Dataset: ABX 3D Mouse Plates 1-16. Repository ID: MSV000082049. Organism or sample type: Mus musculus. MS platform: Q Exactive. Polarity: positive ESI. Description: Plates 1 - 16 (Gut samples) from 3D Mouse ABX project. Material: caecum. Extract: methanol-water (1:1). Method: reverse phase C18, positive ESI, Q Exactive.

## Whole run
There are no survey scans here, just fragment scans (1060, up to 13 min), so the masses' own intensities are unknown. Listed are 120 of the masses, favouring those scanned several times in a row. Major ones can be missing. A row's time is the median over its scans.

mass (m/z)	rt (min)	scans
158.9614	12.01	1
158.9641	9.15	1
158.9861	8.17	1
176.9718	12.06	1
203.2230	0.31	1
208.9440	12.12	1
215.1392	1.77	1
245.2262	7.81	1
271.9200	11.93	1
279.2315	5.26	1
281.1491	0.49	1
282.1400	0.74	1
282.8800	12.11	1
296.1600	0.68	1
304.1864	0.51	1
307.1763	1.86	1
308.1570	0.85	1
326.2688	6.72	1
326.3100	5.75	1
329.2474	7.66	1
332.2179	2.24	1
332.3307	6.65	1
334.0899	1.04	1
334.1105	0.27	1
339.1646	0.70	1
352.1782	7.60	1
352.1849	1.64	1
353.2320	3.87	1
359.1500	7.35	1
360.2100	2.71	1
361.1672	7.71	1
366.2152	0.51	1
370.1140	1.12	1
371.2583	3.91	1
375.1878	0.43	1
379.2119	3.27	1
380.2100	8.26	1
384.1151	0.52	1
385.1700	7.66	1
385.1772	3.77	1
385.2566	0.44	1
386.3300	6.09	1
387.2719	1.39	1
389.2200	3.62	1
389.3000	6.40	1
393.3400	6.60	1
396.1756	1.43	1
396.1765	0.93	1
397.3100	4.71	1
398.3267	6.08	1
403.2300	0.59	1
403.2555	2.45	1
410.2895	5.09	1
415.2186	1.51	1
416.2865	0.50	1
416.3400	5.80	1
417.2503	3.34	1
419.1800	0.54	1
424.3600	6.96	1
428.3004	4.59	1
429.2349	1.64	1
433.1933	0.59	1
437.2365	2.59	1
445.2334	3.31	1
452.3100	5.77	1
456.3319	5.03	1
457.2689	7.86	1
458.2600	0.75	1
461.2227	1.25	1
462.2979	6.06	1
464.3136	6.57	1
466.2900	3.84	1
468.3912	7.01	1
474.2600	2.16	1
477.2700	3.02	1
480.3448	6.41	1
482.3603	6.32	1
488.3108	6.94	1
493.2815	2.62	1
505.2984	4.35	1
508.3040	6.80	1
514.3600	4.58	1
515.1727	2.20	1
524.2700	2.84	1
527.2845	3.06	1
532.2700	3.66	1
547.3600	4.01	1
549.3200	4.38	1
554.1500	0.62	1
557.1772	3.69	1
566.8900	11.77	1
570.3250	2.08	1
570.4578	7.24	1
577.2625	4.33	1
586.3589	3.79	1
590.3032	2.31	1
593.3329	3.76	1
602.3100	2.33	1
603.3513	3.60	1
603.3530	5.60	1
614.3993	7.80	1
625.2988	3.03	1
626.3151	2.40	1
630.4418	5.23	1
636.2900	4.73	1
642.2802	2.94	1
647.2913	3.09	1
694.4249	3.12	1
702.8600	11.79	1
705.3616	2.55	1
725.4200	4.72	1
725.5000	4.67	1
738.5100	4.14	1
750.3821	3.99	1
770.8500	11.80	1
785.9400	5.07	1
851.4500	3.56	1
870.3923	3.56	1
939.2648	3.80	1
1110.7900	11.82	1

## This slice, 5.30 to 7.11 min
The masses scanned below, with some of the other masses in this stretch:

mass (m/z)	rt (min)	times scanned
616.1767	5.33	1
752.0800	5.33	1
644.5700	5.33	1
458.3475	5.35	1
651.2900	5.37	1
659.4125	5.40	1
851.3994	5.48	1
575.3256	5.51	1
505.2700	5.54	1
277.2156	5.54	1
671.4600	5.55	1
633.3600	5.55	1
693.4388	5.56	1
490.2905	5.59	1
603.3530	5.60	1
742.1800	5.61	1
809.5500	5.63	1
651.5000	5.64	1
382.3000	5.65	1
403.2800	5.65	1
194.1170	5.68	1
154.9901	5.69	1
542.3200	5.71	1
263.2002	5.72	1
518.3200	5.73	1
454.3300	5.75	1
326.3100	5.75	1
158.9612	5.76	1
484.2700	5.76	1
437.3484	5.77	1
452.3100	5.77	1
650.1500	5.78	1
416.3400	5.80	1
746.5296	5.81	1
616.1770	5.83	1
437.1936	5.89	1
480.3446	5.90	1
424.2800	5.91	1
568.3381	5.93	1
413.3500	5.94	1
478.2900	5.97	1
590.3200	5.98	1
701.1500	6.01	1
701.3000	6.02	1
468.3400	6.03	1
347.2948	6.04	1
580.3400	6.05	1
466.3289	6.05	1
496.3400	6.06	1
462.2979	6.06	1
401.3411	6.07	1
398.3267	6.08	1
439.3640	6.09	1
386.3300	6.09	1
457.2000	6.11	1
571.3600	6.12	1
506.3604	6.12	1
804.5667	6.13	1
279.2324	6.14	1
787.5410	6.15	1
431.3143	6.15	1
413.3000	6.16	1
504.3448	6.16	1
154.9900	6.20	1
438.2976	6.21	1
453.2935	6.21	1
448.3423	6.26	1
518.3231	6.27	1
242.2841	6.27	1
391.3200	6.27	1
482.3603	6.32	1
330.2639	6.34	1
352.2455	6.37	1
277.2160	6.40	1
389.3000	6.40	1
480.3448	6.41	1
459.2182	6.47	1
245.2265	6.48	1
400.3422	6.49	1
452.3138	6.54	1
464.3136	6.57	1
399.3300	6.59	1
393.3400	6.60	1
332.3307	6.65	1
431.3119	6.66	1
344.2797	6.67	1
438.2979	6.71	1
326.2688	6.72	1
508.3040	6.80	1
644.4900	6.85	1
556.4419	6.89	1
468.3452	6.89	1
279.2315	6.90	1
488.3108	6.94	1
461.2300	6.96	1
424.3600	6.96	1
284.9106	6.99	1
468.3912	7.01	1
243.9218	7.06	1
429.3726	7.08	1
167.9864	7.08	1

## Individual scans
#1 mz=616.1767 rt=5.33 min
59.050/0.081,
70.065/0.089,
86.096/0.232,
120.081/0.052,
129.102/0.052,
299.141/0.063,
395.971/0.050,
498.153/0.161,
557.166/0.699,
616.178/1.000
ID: Fragments with one fitting formula: 129.102 C6H13N2O+, 120.081 C8H10N+, 86.096 C5H12N+, 70.065 C4H8N+, 59.050 C3H7O+. Commonly read as 86.096 (leucine or isoleucine immonium), though other structures fit.

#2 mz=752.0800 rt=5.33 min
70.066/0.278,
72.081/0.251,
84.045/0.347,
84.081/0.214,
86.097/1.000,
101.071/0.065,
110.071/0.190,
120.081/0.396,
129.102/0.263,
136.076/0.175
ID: Fragments with one fitting formula: 120.081 C8H10N+, 86.097 C5H12N+, 84.045 C4H6NO+, 72.081 C4H10N+, 70.066 C4H8N+. Commonly read as 120.081 (phenylalanine immonium), 86.097 (leucine or isoleucine immonium), 84.045 (glutamate or glutamine fragment), though other structures fit.

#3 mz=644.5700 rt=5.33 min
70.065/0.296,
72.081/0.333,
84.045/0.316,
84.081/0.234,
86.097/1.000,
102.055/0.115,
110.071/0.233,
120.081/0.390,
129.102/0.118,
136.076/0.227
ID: Ranked ion formulas (unconfirmed): C40H74N3O3+, score 0.10. Fragments with one fitting formula: 120.081 C8H10N+, 86.097 C5H12N+, 84.045 C4H6NO+, 72.081 C4H10N+, 70.065 C4H8N+. Commonly read as 120.081 (phenylalanine immonium), 86.097 (leucine or isoleucine immonium), 84.045 (glutamate or glutamine fragment), though other structures fit.

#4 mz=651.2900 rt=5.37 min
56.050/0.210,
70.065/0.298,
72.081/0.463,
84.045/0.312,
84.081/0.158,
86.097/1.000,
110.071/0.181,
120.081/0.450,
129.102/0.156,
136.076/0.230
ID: Fragments with one fitting formula: 120.081 C8H10N+, 86.097 C5H12N+, 84.045 C4H6NO+, 72.081 C4H10N+, 70.065 C4H8N+. Commonly read as 120.081 (phenylalanine immonium), 86.097 (leucine or isoleucine immonium), 84.045 (glutamate or glutamine fragment), though other structures fit.

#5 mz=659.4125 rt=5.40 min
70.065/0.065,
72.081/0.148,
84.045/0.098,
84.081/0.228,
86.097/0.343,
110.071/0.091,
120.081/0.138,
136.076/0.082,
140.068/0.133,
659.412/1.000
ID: Fragments with one fitting formula: 120.081 C8H10N+, 86.097 C5H12N+, 84.081 C5H10N+, 84.045 C4H6NO+, 72.081 C4H10N+. Commonly read as 120.081 (phenylalanine immonium), 86.097 (leucine or isoleucine immonium), 84.081 (lysine or pipecolate immonium), though other structures fit.

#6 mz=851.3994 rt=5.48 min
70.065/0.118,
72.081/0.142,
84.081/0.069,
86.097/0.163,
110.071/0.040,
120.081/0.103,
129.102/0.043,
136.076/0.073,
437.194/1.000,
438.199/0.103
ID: Fragments with one fitting formula: 136.076 C8H10NO+, 120.081 C8H10N+, 86.097 C5H12N+, 72.081 C4H10N+, 70.065 C4H8N+. Commonly read as 86.097 (leucine or isoleucine immonium), though other structures fit.

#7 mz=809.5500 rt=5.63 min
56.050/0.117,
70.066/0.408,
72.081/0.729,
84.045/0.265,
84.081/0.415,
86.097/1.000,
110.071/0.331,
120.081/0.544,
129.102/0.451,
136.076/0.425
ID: Fragments with one fitting formula: 136.076 C8H10NO+, 120.081 C8H10N+, 86.097 C5H12N+, 84.081 C5H10N+, 72.081 C4H10N+. Commonly read as 136.076 (tyrosine immonium), 120.081 (phenylalanine immonium), 86.097 (leucine or isoleucine immonium), though other structures fit.

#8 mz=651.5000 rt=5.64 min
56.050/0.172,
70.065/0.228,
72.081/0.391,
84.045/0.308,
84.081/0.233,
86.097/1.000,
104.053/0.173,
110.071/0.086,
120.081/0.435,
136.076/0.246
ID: Fragments with one fitting formula: 136.076 C8H10NO+, 120.081 C8H10N+, 86.097 C5H12N+, 84.045 C4H6NO+, 72.081 C4H10N+. Commonly read as 136.076 (tyrosine immonium), 120.081 (phenylalanine immonium), 86.097 (leucine or isoleucine immonium), though other structures fit.

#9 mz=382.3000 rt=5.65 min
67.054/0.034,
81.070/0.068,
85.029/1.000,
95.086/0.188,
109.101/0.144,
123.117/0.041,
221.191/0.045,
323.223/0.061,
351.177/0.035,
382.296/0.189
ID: Fragments with one fitting formula: 109.101 C8H13+, 95.086 C7H11+, 85.029 C4H5O2+, 81.070 C6H9+.

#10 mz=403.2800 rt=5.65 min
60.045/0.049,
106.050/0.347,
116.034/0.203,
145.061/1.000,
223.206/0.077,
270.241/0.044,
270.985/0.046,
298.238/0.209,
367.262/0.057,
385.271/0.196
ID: Fragments: 298.238 C17H32NO3+, 145.061 C5H9N2O3+, 116.034 C4H6NO3+, 106.050 C3H8NO3+. Likely formula C20H38N2O6 ([M+H]+, ion C20H39N2O6+).
Ranked candidates for C20H38N2O6 [M+H]+:
  CC(C)CCCCCCCCCC(O)CC(=O)NCC(=O)NC(CO)C(=O)O (in silico), p=12%
  CCCCCCCCCCCCC(O)CC(=O)NCC(=O)NC(CO)C(=O)O (in silico), p=6%
  none of these, p=82%

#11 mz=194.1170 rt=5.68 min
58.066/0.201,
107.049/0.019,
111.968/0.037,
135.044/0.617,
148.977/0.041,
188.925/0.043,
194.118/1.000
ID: Tentatively (4-carboxyphenyl)methyl-trimethylazanium, C[N+](C)(C)Cc1ccc(C(=O)O)cc1 (C11H16NO2, [M]+).
Ranked candidates for C11H16NO2 [M]+:
  (4-carboxyphenyl)methyl-trimethylazanium, C[N+](C)(C)Cc1ccc(C(=O)O)cc1, p=58%
  (3-carboxyphenyl)methyl-trimethylazanium, C[N+](C)(C)Cc1cccc(C(=O)O)c1, p=6%
  none of these, p=36%

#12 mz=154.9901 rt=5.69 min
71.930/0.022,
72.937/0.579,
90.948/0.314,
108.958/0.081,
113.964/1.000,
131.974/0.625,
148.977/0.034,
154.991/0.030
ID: Likely inorganic or metal-containing ion.

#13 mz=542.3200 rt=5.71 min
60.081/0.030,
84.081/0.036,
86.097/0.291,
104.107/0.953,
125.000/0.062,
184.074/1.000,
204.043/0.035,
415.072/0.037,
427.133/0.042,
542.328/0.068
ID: Tentative composition C26H50NNaO7P+. Likely class: Glycerophospholipids. A better scan would help confirm this.

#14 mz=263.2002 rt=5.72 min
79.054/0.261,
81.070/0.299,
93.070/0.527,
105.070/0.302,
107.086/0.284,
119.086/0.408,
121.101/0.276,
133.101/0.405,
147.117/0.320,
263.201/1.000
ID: A weak lead: FA 17:3;O, C17H28O3, [M+H-H2O]+.

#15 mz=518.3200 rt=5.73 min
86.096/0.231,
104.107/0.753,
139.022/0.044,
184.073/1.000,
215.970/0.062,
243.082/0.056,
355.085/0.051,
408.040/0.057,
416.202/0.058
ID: Tentative composition C24H50NNaO7P+. This ion alone may not settle the call.

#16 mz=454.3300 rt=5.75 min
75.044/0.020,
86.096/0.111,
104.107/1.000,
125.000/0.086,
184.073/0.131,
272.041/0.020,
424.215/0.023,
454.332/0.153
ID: Probably LPC O-14:0, C22H48NO6P, as [M+H]+.

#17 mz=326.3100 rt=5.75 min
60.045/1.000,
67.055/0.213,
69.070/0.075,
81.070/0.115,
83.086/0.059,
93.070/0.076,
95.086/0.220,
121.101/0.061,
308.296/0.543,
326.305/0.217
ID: Fragments with one fitting formula: 95.086 C7H11+, 93.070 C7H9+, 81.070 C6H9+, 67.055 C5H7+, 60.045 C2H6NO+.

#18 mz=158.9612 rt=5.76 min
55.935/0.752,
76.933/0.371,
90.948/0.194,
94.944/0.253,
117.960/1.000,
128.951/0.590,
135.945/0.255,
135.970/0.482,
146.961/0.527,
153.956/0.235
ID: Likely inorganic or metal-containing ion.

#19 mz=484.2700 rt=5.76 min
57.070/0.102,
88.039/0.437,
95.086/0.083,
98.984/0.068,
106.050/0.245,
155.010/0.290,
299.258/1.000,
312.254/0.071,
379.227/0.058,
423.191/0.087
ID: Fragments with one fitting formula: 106.050 C3H8NO3+, 95.086 C7H11+, 88.039 C3H6NO2+, 57.070 C4H9+.

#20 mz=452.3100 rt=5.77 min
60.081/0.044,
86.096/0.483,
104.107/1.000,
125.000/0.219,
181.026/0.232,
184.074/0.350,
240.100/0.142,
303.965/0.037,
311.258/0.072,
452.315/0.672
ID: Fragments with one fitting formula: 104.107 C5H14NO+, 86.096 C5H12N+. Commonly read as 104.107 (choline), though other structures fit.

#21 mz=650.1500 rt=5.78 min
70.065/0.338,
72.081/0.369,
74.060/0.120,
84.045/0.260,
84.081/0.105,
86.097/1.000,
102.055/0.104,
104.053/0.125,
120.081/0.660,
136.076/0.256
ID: Fragments with one fitting formula: 120.081 C8H10N+, 86.097 C5H12N+, 84.045 C4H6NO+, 72.081 C4H10N+, 70.065 C4H8N+. Commonly read as 120.081 (phenylalanine immonium), 86.097 (leucine or isoleucine immonium), 84.045 (glutamate or glutamine fragment), though other structures fit.

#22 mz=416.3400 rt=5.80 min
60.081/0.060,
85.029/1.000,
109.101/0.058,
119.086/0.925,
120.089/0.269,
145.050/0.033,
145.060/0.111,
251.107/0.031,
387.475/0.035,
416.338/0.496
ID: Fragments with one fitting formula: 119.086 C9H11+, 109.101 C8H13+, 85.029 C4H5O2+, 60.081 C3H10N+. Commonly read as 85.029 (the acylcarnitine marker), though other structures fit.

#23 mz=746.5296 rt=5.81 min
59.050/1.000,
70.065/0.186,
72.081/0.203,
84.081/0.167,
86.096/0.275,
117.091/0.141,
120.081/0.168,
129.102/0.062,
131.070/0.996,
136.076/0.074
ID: Peaks explained: 131.070 C6H11O3+, 117.091 C6H13O2+, 59.050 C3H7O+. Tentative composition C36H76NO14+.

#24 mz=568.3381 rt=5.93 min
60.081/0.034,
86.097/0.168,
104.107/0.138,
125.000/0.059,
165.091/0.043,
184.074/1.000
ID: Lipid: LPC 22:6 (C30H50NO7P, [M+H]+).

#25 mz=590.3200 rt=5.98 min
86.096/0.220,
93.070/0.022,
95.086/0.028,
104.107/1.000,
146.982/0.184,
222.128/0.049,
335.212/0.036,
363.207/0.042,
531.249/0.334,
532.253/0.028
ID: Comes out with scan 24, and the two masses fit one molecule, C30H50NO7P, as [M+H]+ there and [M+Na]+ here. A weak lead: LPC 22:6, C30H50NO7P, [M+Na]+.

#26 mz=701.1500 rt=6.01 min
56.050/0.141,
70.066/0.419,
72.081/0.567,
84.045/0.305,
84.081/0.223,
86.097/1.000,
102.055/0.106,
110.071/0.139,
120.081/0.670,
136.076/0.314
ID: Fragments with one fitting formula: 136.076 C8H10NO+, 120.081 C8H10N+, 86.097 C5H12N+, 72.081 C4H10N+, 70.066 C4H8N+. Commonly read as 136.076 (tyrosine immonium), 120.081 (phenylalanine immonium), 86.097 (leucine or isoleucine immonium), though other structures fit.

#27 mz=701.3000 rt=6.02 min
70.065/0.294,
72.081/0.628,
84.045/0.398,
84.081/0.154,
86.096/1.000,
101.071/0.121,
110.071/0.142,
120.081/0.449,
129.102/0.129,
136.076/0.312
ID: Fragments with one fitting formula: 136.076 C8H10NO+, 120.081 C8H10N+, 86.096 C5H12N+, 84.045 C4H6NO+, 72.081 C4H10N+. Commonly read as 136.076 (tyrosine immonium), 120.081 (phenylalanine immonium), 86.096 (leucine or isoleucine immonium), though other structures fit.

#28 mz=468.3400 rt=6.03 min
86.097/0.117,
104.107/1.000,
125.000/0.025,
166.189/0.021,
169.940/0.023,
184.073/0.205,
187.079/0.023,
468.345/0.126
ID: Fragments with one fitting formula: 104.107 C5H14NO+, 86.097 C5H12N+. Commonly read as 104.107 (choline), though other structures fit.

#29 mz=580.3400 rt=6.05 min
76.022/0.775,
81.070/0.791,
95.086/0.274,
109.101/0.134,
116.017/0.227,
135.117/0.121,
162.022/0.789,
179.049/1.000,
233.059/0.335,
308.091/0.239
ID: Likely formula C30H49N3O6S ([M+H]+, ion C30H50N3O6S+). Likely class: Carboxylic acids and derivatives.
Ranked candidates for C30H49N3O6S [M+H]+:
  CC(C)=CCCC(C)=CCCC(C)=CCCC(C)=CCSCC(NC(=O)CCC(N)C(=O)O)C(=O)NCC(=O)O, p=47%
  CC(C)=CCCC(C)=CCCC(C)=CCCC(C)=CCNC(CCC(=O)NC(CS)C(=O)NCC(=O)O)C(=O)O, p=14%
  none of these, p=39%

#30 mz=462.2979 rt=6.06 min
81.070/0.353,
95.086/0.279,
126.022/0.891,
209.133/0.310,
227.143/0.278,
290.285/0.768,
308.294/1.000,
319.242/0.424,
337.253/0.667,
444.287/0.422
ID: A weak lead: LPE 18:1, C23H46NO7P, [M+H-H2O]+. This ion alone may not settle the call.

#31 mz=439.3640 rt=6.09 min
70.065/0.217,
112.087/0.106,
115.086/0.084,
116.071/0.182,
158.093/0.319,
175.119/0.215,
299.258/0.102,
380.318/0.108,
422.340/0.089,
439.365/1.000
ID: A weak lead: FA 18:1 amide of arginine, C24H46N4O3, [M+H]+.

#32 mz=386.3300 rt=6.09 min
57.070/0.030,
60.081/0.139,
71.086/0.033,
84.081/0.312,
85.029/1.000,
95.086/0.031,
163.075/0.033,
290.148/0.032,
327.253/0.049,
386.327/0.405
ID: Fragments with one fitting formula: 85.029 C4H5O2+, 84.081 C5H10N+, 60.081 C3H10N+. Commonly read as 85.029 (the acylcarnitine marker), 84.081 (lysine or pipecolate immonium), though other structures fit.

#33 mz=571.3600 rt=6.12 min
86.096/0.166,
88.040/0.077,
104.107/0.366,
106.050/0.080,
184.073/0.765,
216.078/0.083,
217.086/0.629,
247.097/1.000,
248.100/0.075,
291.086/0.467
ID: A weak lead: LPC 22:5, C30H52NO7P, [M+H]+. The selected precursor is its M+1 isotope peak.

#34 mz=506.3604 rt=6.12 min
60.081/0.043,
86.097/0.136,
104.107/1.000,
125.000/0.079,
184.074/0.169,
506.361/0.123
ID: Probably LPC O-18:2, C26H52NO6P, as [M+H]+.

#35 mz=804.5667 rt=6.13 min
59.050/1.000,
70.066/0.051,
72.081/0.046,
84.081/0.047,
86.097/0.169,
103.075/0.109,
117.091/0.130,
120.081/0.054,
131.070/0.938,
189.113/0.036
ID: Fragment formulas: 131.070 C6H11O3+, 117.091 C6H13O2+, 103.075 C5H11O2+, 59.050 C3H7O+. Tentative composition C39H82NO15+.
Ranked candidates for C39H78O15 [M+NH4]+:
  CC(O)COC(C)COC(C)COC(C)COC(C)COC(C)COC(C)COC(C)COC(C)COC(C)COC(C)COC(C)COC(C)C(=O)O (in silico), p=11%
  CC(O)COC(C)COC(C)COC(C)COC(C)COC(C)COC(C)COC(C)COC(C)COC(C)COC(C)COC(C)COCCC(=O)O, p=6%
  none of these, p=83%

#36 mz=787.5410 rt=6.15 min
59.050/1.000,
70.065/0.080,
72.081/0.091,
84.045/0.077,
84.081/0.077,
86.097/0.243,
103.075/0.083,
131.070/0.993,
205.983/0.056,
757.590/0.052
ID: Fragments with one fitting formula: 131.070 C6H11O3+, 103.075 C5H11O2+, 86.097 C5H12N+, 72.081 C4H10N+, 59.050 C3H7O+. Commonly read as 86.097 (leucine or isoleucine immonium), though other structures fit.

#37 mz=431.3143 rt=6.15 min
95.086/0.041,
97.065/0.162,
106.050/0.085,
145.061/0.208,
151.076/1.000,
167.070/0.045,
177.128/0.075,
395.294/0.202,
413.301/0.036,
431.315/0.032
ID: [M+H]+ of C27H42O4, probably CC(CCCC(C)C1CCC2C3C(O)CC4=CC(=O)CCC4(C)C3CCC12C)C(=O)O. A better scan would help confirm this.
Ranked candidates for C27H42O4 [M+H]+:
  CC(CCCC(C)C1CCC2C3C(O)CC4=CC(=O)CCC4(C)C3CCC12C)C(=O)O, p=72%
  none of these, p=28%

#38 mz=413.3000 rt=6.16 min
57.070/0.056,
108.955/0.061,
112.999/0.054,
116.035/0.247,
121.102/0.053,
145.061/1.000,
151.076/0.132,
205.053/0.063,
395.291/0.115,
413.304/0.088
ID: Tentative composition C22H41N2O5+. A better scan would help confirm this.

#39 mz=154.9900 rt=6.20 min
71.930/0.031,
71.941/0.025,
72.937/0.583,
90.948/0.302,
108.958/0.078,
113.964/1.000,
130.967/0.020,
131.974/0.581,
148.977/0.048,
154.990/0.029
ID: Likely inorganic or metal-containing ion.

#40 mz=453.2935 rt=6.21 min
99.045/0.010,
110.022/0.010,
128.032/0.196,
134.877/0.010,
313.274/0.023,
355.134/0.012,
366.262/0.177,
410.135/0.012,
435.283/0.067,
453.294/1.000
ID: Likely formula C22H42N2O6 ([M+Na]+, ion C22H42N2NaO6+).
Ranked candidates for C22H42N2O6 [M+Na]+:
  N-3-hydroxy-13-methyl-hexadecanoyl glycyl-serine, CC(C)CCCCCCCCCCCC(O)CC(=O)NCC(=O)NC(CO)C(=O)O, p=44%
  CCCCCCCCCCCCCCC(O)CC(=O)NCC(=O)NC(CO)C(=O)O (in silico), p=5%
  none of these, p=51%

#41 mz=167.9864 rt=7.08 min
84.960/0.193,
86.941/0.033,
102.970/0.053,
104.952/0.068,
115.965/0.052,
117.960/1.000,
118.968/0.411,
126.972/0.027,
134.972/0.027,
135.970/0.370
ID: Likely inorganic or metal-containing ion.

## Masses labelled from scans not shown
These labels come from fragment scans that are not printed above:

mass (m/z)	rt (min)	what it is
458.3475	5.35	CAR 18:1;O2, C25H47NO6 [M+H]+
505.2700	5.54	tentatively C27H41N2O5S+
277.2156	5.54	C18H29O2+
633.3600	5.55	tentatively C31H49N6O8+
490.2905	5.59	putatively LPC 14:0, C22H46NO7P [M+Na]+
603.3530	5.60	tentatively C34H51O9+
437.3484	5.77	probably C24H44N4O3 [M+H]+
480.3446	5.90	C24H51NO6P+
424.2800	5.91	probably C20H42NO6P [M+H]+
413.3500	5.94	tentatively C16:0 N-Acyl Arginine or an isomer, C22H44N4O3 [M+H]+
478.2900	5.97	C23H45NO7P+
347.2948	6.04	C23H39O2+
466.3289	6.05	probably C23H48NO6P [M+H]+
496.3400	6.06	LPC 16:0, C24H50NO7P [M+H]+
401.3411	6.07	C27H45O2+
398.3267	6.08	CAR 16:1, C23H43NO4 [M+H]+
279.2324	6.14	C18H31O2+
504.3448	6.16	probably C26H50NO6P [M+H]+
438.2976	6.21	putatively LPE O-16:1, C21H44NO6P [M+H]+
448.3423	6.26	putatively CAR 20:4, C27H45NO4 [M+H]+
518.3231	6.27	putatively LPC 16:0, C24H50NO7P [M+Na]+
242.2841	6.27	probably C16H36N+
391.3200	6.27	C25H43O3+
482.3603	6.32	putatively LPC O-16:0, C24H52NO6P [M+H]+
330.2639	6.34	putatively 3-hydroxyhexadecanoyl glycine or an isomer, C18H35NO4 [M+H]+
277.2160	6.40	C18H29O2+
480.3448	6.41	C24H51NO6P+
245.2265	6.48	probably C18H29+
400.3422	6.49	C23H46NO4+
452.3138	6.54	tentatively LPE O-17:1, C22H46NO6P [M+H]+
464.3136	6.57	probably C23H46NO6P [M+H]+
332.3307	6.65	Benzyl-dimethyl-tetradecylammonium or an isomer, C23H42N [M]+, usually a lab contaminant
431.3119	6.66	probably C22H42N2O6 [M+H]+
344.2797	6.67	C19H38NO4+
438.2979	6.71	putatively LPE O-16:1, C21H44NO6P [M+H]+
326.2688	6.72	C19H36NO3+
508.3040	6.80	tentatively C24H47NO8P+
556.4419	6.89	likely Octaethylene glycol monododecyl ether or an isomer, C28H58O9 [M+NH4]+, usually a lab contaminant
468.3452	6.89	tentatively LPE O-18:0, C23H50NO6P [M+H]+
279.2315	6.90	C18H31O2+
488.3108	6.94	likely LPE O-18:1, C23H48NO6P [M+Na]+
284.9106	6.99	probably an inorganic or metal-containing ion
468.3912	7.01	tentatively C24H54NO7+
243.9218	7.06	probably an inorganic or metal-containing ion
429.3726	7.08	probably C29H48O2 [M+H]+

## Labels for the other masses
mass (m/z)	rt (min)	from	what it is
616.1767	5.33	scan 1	unknown
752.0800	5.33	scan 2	unknown
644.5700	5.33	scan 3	unknown
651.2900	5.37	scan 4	unknown
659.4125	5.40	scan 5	unknown
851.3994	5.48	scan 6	unknown
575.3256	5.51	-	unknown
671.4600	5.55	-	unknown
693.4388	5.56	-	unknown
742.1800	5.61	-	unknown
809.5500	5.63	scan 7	unknown
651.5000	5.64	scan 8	unknown
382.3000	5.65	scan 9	unknown
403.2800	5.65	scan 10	probably C20H38N2O6 [M+H]+
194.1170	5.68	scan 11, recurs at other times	tentatively (4-carboxyphenyl)methyl-trimethylazanium, C11H16NO2 [M]+, usually a lab contaminant (perhaps background, or a peak's tail)
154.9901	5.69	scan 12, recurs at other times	probably an inorganic or metal-containing ion (perhaps background, or a peak's tail)
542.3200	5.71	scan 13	tentatively C26H50NNaO7P+
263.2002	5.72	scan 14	tentatively FA 17:3;O, C17H28O3 [M+H-H2O]+
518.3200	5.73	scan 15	tentatively C24H50NNaO7P+
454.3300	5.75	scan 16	likely LPC O-14:0, C22H48NO6P [M+H]+
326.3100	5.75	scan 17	unknown
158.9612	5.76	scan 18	probably an inorganic or metal-containing ion
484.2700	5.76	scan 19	unknown
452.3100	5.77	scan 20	unknown
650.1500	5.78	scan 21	unknown
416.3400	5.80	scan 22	unknown
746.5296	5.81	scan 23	tentatively C36H76NO14+
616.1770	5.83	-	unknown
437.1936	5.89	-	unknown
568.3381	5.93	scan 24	LPC 22:6, C30H50NO7P [M+H]+
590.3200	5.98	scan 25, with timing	probably [M+Na]+ of the molecule that gives 568.3381 (LPC 22:6)
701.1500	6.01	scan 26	unknown
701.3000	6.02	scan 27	unknown
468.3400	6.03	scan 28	unknown
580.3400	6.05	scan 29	probably C30H49N3O6S [M+H]+
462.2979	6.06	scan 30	tentatively LPE 18:1, C23H46NO7P [M+H-H2O]+
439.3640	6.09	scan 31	tentatively FA 18:1 amide of arginine, C24H46N4O3 [M+H]+
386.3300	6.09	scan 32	unknown
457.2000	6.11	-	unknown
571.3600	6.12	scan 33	perhaps an isotope peak of C30H53NO7P+
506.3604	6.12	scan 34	likely LPC O-18:2, C26H52NO6P [M+H]+
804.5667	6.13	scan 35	tentatively C39H82NO15+
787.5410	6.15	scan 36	unknown
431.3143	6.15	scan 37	likely CC(CCCC(C)C1CCC2C3C(O)CC4=CC(=O)CCC4(C)C3CCC12C)C(=O)O, C27H42O4 [M+H]+
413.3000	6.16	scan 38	tentatively C22H41N2O5+
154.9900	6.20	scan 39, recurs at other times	probably an inorganic or metal-containing ion (perhaps background, or a peak's tail)
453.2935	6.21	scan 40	probably C22H42N2O6 [M+Na]+
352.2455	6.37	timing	probably [M+Na]+ of the molecule that gives 330.2639 (putatively 3-hydroxyhexadecanoyl glycine or an isomer)
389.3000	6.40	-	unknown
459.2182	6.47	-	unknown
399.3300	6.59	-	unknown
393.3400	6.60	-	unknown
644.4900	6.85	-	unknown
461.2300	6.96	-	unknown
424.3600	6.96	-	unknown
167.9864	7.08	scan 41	probably an inorganic or metal-containing ion

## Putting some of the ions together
- At 5.93 min, 2 masses probably come from one molecule, LPC 22:6 (C30H50NO7P): 568.3381 [M+H]+ and 590.3200 [M+Na]+.
- At 6.34 min, 2 masses probably come from one molecule, putatively 3-hydroxyhexadecanoyl glycine or an isomer (C18H35NO4): 330.2639 [M+H]+ and 352.2455 [M+Na]+.